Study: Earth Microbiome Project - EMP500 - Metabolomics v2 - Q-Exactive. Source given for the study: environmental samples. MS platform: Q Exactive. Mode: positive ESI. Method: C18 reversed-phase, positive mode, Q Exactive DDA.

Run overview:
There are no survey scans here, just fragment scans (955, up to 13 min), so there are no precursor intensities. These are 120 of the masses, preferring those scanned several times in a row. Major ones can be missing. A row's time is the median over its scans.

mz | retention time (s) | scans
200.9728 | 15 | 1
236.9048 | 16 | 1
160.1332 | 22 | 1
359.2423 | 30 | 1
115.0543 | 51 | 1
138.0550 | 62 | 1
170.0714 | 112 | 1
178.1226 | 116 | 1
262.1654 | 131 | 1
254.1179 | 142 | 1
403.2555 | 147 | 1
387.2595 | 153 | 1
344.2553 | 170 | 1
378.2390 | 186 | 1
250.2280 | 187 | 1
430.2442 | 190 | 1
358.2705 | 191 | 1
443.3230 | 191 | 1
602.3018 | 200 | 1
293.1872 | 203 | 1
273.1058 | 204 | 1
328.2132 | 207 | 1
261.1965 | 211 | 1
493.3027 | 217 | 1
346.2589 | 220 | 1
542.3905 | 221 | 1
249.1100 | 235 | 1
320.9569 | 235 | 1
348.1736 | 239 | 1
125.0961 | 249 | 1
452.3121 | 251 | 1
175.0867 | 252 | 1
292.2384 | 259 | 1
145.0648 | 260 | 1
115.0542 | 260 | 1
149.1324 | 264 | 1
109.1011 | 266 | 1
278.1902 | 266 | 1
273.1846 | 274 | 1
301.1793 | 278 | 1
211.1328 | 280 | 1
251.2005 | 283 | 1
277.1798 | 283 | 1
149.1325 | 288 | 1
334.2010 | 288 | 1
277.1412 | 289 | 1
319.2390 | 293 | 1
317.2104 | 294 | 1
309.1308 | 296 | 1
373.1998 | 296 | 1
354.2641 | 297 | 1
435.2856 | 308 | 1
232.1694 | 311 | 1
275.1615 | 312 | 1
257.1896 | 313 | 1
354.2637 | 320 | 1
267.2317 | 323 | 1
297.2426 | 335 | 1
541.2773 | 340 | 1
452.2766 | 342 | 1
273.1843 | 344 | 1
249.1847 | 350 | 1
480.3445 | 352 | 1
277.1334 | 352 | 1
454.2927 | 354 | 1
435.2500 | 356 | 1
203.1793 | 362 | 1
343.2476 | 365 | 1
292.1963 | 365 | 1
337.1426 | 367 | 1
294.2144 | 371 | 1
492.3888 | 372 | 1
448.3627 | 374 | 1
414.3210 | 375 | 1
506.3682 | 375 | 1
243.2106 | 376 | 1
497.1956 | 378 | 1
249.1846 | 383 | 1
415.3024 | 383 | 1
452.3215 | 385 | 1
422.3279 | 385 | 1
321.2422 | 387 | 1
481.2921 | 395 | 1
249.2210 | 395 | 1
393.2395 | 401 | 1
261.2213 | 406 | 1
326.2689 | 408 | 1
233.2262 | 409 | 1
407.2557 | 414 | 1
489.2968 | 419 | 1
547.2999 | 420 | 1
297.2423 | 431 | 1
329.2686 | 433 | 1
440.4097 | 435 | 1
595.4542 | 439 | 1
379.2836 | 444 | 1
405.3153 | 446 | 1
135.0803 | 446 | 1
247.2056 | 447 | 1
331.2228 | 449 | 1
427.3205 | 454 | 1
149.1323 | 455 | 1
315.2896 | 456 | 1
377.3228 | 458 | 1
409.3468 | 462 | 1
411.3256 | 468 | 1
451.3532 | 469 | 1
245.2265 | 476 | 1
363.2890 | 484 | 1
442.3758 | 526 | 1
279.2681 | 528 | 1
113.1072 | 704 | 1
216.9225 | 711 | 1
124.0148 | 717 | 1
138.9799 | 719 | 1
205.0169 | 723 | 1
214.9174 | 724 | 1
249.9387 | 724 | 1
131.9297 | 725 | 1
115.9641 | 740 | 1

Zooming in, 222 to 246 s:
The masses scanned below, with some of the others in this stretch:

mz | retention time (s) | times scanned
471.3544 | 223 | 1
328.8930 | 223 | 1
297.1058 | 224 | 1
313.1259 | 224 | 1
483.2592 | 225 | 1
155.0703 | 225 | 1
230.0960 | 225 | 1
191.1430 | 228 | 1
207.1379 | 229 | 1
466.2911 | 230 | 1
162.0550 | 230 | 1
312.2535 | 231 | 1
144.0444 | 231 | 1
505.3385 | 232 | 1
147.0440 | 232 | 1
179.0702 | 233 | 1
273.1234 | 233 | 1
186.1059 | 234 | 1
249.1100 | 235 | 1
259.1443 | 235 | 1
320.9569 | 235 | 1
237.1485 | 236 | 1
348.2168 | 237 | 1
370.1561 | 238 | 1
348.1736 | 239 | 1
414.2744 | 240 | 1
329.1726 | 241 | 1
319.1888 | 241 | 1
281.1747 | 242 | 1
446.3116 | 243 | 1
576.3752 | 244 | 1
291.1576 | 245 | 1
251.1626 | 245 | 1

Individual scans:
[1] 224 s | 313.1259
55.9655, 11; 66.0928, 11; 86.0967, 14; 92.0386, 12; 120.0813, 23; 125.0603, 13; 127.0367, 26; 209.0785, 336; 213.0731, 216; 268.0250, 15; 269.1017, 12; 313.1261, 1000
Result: [M+Na]+ of C13H22O7; best candidate, uncertain: COC(=O)CC(C)OC(=O)CC(C)OC(=O)CC(C)O. Confidence 0.60.
Candidates for C13H22O7 [M+Na]+, with the chance of each: 60% COC(=O)CC(C)OC(=O)CC(C)OC(=O)CC(C)O | 40% something else
Assigned peaks: 127.0367 = C4H8NaO3+ loss of C9H14O4 | 209.0785 = C9H14NaO4+ loss of C4H8O3 | 213.0731 = C8H14NaO5+ loss of C5H8O2 | 313.1261 = C13H22NaO7+ (precursor)

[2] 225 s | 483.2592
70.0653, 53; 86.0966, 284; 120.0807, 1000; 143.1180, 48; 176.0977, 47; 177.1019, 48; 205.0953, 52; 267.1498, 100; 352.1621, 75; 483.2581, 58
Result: Likely formula C26H34N4O5 ([M+H]+, ion C26H35N4O5+). Confidence 0.97. Likely class: Polypeptides.
Assigned peaks: 70.0653 = C4H8N+ | 86.0966 = C5H12N+ | 120.0807 = C8H10N+ | 143.1180 = C7H15N2O+ | 177.1019 = C10H13N2O+ | 267.1498 = C17H19N2O+ | 483.2581 = C26H35N4O5+ (precursor)

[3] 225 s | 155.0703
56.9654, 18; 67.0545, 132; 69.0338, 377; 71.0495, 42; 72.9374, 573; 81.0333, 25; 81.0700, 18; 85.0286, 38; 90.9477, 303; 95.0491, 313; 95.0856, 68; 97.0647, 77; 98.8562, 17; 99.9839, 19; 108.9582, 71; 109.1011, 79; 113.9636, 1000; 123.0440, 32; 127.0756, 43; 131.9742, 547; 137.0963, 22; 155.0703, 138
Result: Composition C8H11O3+; not identified further. A better scan would help confirm this. Some main peaks are unassigned, so the spectrum may be mixed.

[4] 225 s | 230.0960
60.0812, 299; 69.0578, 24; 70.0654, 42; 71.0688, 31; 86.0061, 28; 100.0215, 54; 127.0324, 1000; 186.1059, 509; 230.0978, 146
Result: Ergothioneine, C9H15N3O2S, [M+H]+, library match (level 2). SMILES C[N+](C)(C)C(Cc1c[nH]c(=S)[nH]1)C(=O)[O-]. (Carboxylic acids and derivatives).
Assigned peaks: 60.0812 = C3H10N+ protonated trimethylamine | 86.0061 = C3H4NS+ loss of C6H12N2O2 | 127.0324 = C5H7N2S+ loss of C4H9NO2 | 186.1059 = C8H16N3S+ loss of CO2 | 230.0978 = C9H16N3O2S+ (precursor)

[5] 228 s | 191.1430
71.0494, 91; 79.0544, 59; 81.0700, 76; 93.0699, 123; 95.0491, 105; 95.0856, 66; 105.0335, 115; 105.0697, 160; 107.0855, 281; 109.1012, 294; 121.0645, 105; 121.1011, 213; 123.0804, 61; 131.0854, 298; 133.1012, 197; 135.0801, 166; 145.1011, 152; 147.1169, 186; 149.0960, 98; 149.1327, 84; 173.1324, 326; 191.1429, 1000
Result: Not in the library, but it fragments like b-Caryophyllene oxide (C=C1CCC2OC2(C)CCC2C1CC2(C)C) offset by -30.0470 = -C2H6. Likely C13H18O, observed as [M+H]+. Treat the relationship as a lead only.
Assigned peaks: 79.0544 = C6H7+ loss of C7H12O | 81.0700 = C6H9+ loss of C7H10O | 93.0699 = C7H9+ loss of C6H10O | 95.0491 = C6H7O+ loss of C7H12 | 95.0856 = C7H11+ loss of C6H8O | 105.0697 = C8H9+ loss of C5H10O | 107.0855 = C8H11+ loss of C5H8O | 109.1012 = C8H13+ loss of C5H6O | 121.0645 = C8H9O+ loss of C5H10 | 121.1011 = C9H13+ loss of C4H6O | 123.0804 = C8H11O+ loss of C5H8 | 131.0854 = C10H11+ loss of C3H8O | 133.1012 = C10H13+ loss of C3H6O | 135.0801 = C9H11O+ loss of C4H8 | 145.1011 = C11H13+ loss of C2H6O | 147.1169 = C11H15+ loss of C2H4O | 149.0960 = C10H13O+ loss of C3H6 | 149.1327 = C11H17+ loss of C2H2O | 173.1324 = C13H17+ loss of H2O | 191.1429 = C13H19O+ (precursor)

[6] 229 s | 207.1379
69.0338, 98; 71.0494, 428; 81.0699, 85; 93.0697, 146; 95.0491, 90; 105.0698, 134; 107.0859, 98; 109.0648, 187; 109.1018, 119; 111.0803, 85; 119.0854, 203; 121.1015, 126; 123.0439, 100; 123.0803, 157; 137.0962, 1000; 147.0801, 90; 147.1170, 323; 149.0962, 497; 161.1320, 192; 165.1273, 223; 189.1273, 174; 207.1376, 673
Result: Composition C13H19O2+; not identified further. Confidence 0.99.
Assigned peaks: 69.0338 = C4H5O+ loss of C9H14O | 71.0494 = C4H7O+ loss of C9H12O | 81.0699 = C6H9+ loss of C7H10O2 | 93.0697 = C7H9+ loss of C6H10O2 | 95.0491 = C6H7O+ loss of C7H12O | 105.0698 = C8H9+ loss of C5H10O2 | 107.0859 = C8H11+ loss of C5H8O2 | 109.0648 = C7H9O+ loss of C6H10O | 109.1018 = C8H13+ loss of C5H6O2 | 111.0803 = C7H11O+ loss of C6H8O | 119.0854 = C9H11+ loss of C4H8O2 | 121.1015 = C9H13+ loss of C4H6O2 | 123.0439 = C7H7O2+ loss of C6H12 | 123.0803 = C8H11O+ loss of C5H8O | 137.0962 = C9H13O+ loss of C4H6O | 147.0801 = C10H11O+ loss of C3H8O | 147.1170 = C11H15+ loss of C2H4O2 | 149.0962 = C10H13O+ loss of C3H6O | 161.1320 = C12H17+ loss of CH2O2 | 165.1273 = C11H17O+ loss of C2H2O | 189.1273 = C13H17O+ loss of H2O | 207.1376 = C13H19O2+ (precursor)

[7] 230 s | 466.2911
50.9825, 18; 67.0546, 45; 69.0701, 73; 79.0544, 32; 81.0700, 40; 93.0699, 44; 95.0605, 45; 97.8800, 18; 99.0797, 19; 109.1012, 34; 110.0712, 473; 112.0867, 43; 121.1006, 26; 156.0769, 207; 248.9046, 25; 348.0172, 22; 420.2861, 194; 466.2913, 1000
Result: Tentative composition C24H40N3O6+. Confidence 0.64.
Assigned peaks: 67.0546 = C5H7+ | 69.0701 = C5H9+ | 79.0544 = C6H7+ | 81.0700 = C6H9+ | 93.0699 = C7H9+ | 95.0605 = C5H7N2+ | 109.1012 = C8H13+ | 110.0712 = C5H8N3+ | 112.0867 = C5H10N3+ | 121.1006 = C9H13+ | 156.0769 = C6H10N3O2+ | 420.2861 = C23H38N3O4+ loss of CH2O2 | 466.2913 = C24H40N3O6+ (precursor)

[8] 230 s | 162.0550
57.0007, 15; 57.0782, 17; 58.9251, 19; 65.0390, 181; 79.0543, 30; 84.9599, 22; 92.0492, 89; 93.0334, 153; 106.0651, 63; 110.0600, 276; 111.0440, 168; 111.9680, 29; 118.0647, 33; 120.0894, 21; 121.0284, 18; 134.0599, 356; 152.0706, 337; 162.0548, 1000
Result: [M+H-H2O]+ of C9H9NO3; best candidate, uncertain: 3-acetamidobenzoic acid, CC(=O)Nc1cccc(C(=O)O)c1. Confidence 0.68.
Candidates for C9H9NO3 [M+H-H2O]+, with the chance of each: 68% 3-acetamidobenzoic acid, CC(=O)Nc1cccc(C(=O)O)c1 | 32% something else
Assigned peaks: 65.0390 = C5H5+ loss of C4H3NO2 | 79.0543 = C6H7+ loss of C3HNO2 | 92.0492 = C6H6N+ loss of C3H2O2 | 93.0334 = C6H5O+ loss of C3H3NO | 106.0651 = C7H8N+ loss of C2O2 | 118.0647 = C8H8N+ loss of CO2 | 121.0284 = C7H5O2+ loss of C2H3N | 134.0599 = C8H8NO+ loss of CO | 162.0548 = C9H8NO2+ (precursor)

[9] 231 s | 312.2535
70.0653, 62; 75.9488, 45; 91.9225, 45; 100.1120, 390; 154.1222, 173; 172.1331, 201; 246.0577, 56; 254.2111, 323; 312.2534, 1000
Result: Composition C18H34NO3+; not identified further. A better scan would help confirm this. Confidence 0.94.
Assigned peaks: 70.0653 = C4H8N+ | 100.1120 = C6H14N+ | 154.1222 = C9H16NO+ loss of C9H18O2 | 172.1331 = C9H18NO2+ loss of C9H16O | 254.2111 = C15H28NO2+ loss of C3H6O | 312.2534 = C18H34NO3+ (precursor)

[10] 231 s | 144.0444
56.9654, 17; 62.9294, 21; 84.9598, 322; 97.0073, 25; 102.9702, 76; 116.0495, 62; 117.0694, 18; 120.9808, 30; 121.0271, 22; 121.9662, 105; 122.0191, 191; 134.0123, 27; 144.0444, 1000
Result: Composition C9H6NO+; not identified further. This ion alone may not settle the call.

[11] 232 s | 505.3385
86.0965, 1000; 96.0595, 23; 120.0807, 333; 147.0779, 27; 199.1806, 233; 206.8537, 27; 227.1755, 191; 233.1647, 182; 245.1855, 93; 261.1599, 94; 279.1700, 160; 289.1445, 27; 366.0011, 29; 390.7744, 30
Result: [M+H]+ of C27H44N4O5; a weak lead is CC(C)CC(N)C(=O)NC(CC(C)C)C(=O)NC(CC(C)C)C(=O)NC(Cc1ccccc1)C(=O)O or something close to it. Confidence 0.52.
Candidates for C27H44N4O5 [M+H]+, with the chance of each: 16% CC(C)CC(N)C(=O)NC(CC(C)C)C(=O)NC(CC(C)C)C(=O)NC(Cc1ccccc1)C(=O)O | 6% CCC(C)C(N)C(=O)NC(C(=O)NC(C(=O)NC(Cc1ccccc1)C(=O)O)C(C)CC)C(C)CC | 78% something else
Assigned peaks: 86.0965 = C5H12N+ | 120.0807 = C8H10N+ | 199.1806 = C11H23N2O+ | 227.1755 = C12H23N2O2+ | 233.1647 = C14H21N2O+ | 245.1855 = C12H25N2O3+ | 261.1599 = C15H21N2O2+ | 279.1700 = C15H23N2O3+

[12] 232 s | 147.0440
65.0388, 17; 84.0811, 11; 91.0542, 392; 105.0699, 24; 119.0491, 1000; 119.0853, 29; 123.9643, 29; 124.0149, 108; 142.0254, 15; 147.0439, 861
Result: Composition C9H7O2+; not identified further. May be an in-source fragment. Confidence 1.00.
Assigned peaks: 91.0542 = C7H7+ loss of C2O2 | 119.0491 = C8H7O+ loss of CO | 147.0439 = C9H7O2+ (precursor)

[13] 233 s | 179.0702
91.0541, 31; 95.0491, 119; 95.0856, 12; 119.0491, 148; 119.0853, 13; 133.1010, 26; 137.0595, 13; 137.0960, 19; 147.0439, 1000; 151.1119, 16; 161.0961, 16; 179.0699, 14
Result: Composition C10H11O3+; not identified further. Confidence 1.00.
Assigned peaks: 95.0491 = C6H7O+ loss of C4H4O2 | 119.0491 = C8H7O+ loss of C2H4O2 | 147.0439 = C9H7O2+ loss of CH4O | 179.0699 = C10H11O3+ (precursor)

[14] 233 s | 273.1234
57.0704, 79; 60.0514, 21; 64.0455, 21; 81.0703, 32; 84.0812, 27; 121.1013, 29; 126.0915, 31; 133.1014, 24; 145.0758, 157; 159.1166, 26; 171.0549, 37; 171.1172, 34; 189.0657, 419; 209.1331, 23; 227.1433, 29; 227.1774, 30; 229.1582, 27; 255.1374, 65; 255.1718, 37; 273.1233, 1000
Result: Likely formula C15H16N2O3 ([M+H]+, ion C15H17N2O3+). Confidence 0.70.
Assigned peaks: 57.0704 = C4H9+ | 81.0703 = C6H9+ loss of C9H8N2O3 | 84.0812 = C5H10N+ loss of C10H7NO3 | 121.1013 = C9H13+ loss of C6H4N2O3 | 126.0915 = C7H12NO+ loss of C8H5NO2 | 133.1014 = C10H13+ loss of C5H4N2O3 | 145.0758 = C9H9N2+ loss of C6H8O3 | 159.1166 = C12H15+ loss of C3H2N2O3 | 171.0549 = C10H7N2O+ loss of C5H10O2 | 171.1172 = C13H15+ loss of C2H2N2O3 | 189.0657 = C10H9N2O2+ loss of C5H8O | 273.1233 = C15H17N2O3+ (precursor)

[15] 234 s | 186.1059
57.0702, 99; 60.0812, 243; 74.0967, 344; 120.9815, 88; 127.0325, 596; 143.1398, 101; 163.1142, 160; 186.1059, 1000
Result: Likely formula C8H15N3S ([M+H]+, ion C8H16N3S+). Confidence 0.88.
Assigned peaks: 57.0702 = C4H9+ loss of C4H7N3S | 60.0812 = C3H10N+ loss of C5H6N2S | 74.0967 = C4H12N+ loss of C4H4N2S | 127.0325 = C5H7N2S+ loss of C3H9N | 186.1059 = C8H16N3S+ (precursor)

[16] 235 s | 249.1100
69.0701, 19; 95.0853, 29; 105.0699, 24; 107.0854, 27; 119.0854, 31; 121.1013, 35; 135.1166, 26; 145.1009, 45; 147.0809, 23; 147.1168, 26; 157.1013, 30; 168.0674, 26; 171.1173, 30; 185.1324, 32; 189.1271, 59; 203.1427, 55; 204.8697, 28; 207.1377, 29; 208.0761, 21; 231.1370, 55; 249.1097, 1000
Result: Composition C12H18NaO4+; not identified further. A better scan would help confirm this.

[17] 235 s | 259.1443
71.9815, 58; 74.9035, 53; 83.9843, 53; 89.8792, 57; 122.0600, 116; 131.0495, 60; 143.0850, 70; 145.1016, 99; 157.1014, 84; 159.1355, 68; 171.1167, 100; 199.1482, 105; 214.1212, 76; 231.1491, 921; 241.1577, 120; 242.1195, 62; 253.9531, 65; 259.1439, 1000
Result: Tentative composition C15H19N2O2+. Confidence 0.76.
Assigned peaks: 122.0600 = C7H8NO+ loss of C8H11NO | 131.0495 = C9H7O+ loss of C6H12N2O | 143.0850 = C11H11+ loss of C4H8N2O2 | 145.1016 = C11H13+ loss of C4H6N2O2 | 157.1014 = C12H13+ loss of C3H6N2O2 | 171.1167 = C13H15+ loss of C2H4N2O2 | 231.1491 = C14H19N2O+ loss of CO | 259.1439 = C15H19N2O2+ (precursor)

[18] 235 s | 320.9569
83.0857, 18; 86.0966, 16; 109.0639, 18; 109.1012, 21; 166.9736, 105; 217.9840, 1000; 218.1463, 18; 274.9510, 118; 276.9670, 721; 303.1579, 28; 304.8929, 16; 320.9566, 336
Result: Reads as inorganic or metal-containing ion. Confidence 0.65.

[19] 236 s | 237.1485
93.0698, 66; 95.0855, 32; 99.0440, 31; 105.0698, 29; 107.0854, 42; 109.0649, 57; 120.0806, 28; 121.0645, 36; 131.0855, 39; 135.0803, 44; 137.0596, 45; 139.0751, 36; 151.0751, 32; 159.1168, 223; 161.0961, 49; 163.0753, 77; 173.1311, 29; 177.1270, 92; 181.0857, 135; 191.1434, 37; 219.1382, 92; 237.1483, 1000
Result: Level 4: C14H21O3+.
Assigned peaks: 93.0698 = C7H9+ loss of C7H12O3 | 95.0855 = C7H11+ loss of C7H10O3 | 99.0440 = C5H7O2+ loss of C9H14O | 105.0698 = C8H9+ loss of C6H12O3 | 107.0854 = C8H11+ loss of C6H10O3 | 109.0649 = C7H9O+ loss of C7H12O2 | 121.0645 = C8H9O+ loss of C6H12O2 | 131.0855 = C10H11+ loss of C4H10O3 | 135.0803 = C9H11O+ loss of C5H10O2 | 137.0596 = C8H9O2+ loss of C6H12O | 139.0751 = C8H11O2+ loss of C6H10O | 151.0751 = C9H11O2+ loss of C5H10O | 159.1168 = C12H15+ loss of C2H6O3 | 161.0961 = C11H13O+ loss of C3H8O2 | 163.0753 = C10H11O2+ loss of C4H10O | 177.1270 = C12H17O+ loss of C2H4O2 | 181.0857 = C10H13O3+ loss of C4H8 | 191.1434 = C13H19O+ loss of CH2O2 | 219.1382 = C14H19O2+ loss of H2O | 237.1483 = C14H21O3+ (precursor)

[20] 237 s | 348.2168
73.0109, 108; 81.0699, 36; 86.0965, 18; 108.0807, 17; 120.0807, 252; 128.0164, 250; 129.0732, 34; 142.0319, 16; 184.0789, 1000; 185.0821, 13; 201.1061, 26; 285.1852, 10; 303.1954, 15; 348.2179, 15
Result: Composition C20H30NO4+; not identified further. A better scan would help confirm this. Some main peaks are unassigned, so the spectrum may be mixed.

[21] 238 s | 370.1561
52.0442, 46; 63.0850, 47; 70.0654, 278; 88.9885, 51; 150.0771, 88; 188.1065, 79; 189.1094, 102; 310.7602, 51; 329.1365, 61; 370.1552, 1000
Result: Small ions: 150.0771 C6H8N5+, 70.0654 C4H8N+. Possible markers: 70.0654 (proline immonium).

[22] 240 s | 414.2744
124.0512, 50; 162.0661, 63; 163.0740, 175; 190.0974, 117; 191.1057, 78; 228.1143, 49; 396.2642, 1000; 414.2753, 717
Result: Likely formula C24H35N3O3 ([M+H]+, ion C24H36N3O3+). Confidence 0.75.
Candidates for C24H35N3O3 [M+H]+, with the chance of each: 39% CC12CCC(C(=O)N(CC(O)CN3CCN(Cc4ccccc4)CC3)C1=O)C2(C)C | 61% something else
Assigned peaks: 124.0512 = C5H6N3O+ | 162.0661 = C8H8N3O+ | 163.0740 = C8H9N3O+• | 190.0974 = C10H12N3O+ | 191.1057 = C12H15O2+ | 396.2642 = C24H34N3O2+ loss of H2O | 414.2753 = C24H36N3O3+ (precursor)

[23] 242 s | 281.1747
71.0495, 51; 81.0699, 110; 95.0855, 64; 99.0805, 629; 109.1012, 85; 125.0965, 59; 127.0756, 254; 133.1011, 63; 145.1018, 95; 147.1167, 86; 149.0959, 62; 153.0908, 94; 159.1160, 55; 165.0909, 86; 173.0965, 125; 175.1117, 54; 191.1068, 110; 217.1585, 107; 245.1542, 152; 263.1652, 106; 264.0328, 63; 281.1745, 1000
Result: Likely formula C16H24O4 ([M+H]+, ion C16H25O4+). Confidence 0.82.
Candidates for C16H24O4 [M+H]+, with the chance of each: 8% Pestalotheol C, CC(C)=CC=C1CC2OC(C(C)(C)O)CC23OC3C1O | 3% CC1CCC2C(C)(C)C(=O)OC3OC4(C)CCC1C32O4 | 89% something else
Assigned peaks: 71.0495 = C4H7O+ | 81.0699 = C6H9+ | 95.0855 = C7H11+ loss of C9H14O4 | 99.0805 = C6H11O+ loss of C10H14O3 | 109.1012 = C8H13+ loss of C8H12O4 | 125.0965 = C8H13O+ loss of C8H12O3 | 127.0756 = C7H11O2+ loss of C9H14O2 | 133.1011 = C10H13+ loss of C6H12O4 | 145.1018 = C11H13+ loss of C5H12O4 | 147.1167 = C11H15+ loss of C5H10O4 | 149.0959 = C10H13O+ loss of C6H12O3 | 153.0908 = C9H13O2+ loss of C7H12O2 | 159.1160 = C12H15+ loss of C4H10O4 | 165.0909 = C10H13O2+ loss of C6H12O2 | 175.1117 = C12H15O+ loss of C4H10O3 | 191.1068 = C12H15O2+ loss of C4H10O2 | 217.1585 = C15H21O+ loss of CH2O2 + H2O | 245.1542 = C16H21O2+ loss of 2 H2O | 281.1745 = C16H25O4+ (precursor)

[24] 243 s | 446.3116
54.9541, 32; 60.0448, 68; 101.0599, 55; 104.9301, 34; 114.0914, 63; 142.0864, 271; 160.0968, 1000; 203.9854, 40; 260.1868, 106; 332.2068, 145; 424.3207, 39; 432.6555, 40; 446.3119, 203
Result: Tentative composition C23H44NO7+. Confidence 0.50.
Candidates for C23H43NO7 [M+H]+, with the chance of each: 19% CCC1CCC(C)C(OC2C(C)CC(C)C(OC3OCC(C)(O)C(NC)C3O)C2O)O1 | 81% something else
Assigned peaks: 60.0448 = C2H6NO+ | 101.0599 = C5H9O2+ | 114.0914 = C6H12NO+ | 142.0864 = C7H12NO2+ | 160.0968 = C7H14NO3+ | 332.2068 = C16H30NO6+ loss of C7H14O | 446.3119 = C23H44NO7+ (precursor)

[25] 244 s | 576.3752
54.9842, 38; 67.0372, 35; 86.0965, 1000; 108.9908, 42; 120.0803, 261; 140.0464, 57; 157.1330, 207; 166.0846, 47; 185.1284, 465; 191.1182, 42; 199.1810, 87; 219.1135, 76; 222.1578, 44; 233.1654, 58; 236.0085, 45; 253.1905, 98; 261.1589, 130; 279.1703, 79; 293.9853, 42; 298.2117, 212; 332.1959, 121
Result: Small ions: 157.1330 C8H17N2O+, 120.0803 C8H10N+, 86.0965 C5H12N+. Possible markers: 120.0803 (phenylalanine immonium), 86.0965 (leucine or isoleucine immonium). Candidate ion formulas, none certain: C30H50N5O6+, score 0.21.

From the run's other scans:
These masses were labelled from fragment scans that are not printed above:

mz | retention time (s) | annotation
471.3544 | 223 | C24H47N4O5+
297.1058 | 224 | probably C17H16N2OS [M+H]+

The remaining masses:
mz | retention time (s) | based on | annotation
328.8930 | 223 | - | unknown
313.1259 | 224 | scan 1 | tentatively COC(=O)CC(C)OC(=O)CC(C)OC(=O)CC(C)O, C13H22O7 [M+Na]+
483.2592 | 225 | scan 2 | probably C26H34N4O5 [M+H]+
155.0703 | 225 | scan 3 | probably C8H11O3+ (the spectrum may be mixed)
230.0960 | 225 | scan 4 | putatively Ergothioneine, C9H15N3O2S [M+H]+
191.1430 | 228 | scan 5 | probably C13H18O [M+H]+
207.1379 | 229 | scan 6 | C13H19O2+
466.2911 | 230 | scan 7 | tentatively C24H40N3O6+
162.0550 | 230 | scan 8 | tentatively 3-acetamidobenzoic acid, C9H9NO3 [M+H-H2O]+
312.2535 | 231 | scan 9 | probably C18H34NO3+
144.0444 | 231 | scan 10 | probably C9H6NO+
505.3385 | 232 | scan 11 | tentatively CC(C)CC(N)C(=O)NC(CC(C)C)C(=O)NC(CC(C)C)C(=O)NC(Cc1ccccc1)C(=O)O or an isomer, C27H44N4O5 [M+H]+
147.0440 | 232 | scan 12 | C9H7O2+
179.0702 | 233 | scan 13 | C10H11O3+
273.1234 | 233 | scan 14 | probably C15H16N2O3 [M+H]+
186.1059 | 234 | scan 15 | probably C8H15N3S [M+H]+
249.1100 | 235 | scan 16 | probably C12H18NaO4+
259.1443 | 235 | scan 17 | tentatively C15H19N2O2+
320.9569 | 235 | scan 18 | probably an inorganic or metal-containing ion
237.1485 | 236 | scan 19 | C14H21O3+
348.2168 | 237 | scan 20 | probably C20H30NO4+ (the spectrum may be mixed)
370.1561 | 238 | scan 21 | unknown
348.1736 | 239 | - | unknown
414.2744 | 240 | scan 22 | probably C24H35N3O3 [M+H]+
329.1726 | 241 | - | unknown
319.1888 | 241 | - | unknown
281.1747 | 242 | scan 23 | probably C16H24O4 [M+H]+
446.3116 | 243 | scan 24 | tentatively C23H44NO7+
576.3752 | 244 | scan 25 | unknown
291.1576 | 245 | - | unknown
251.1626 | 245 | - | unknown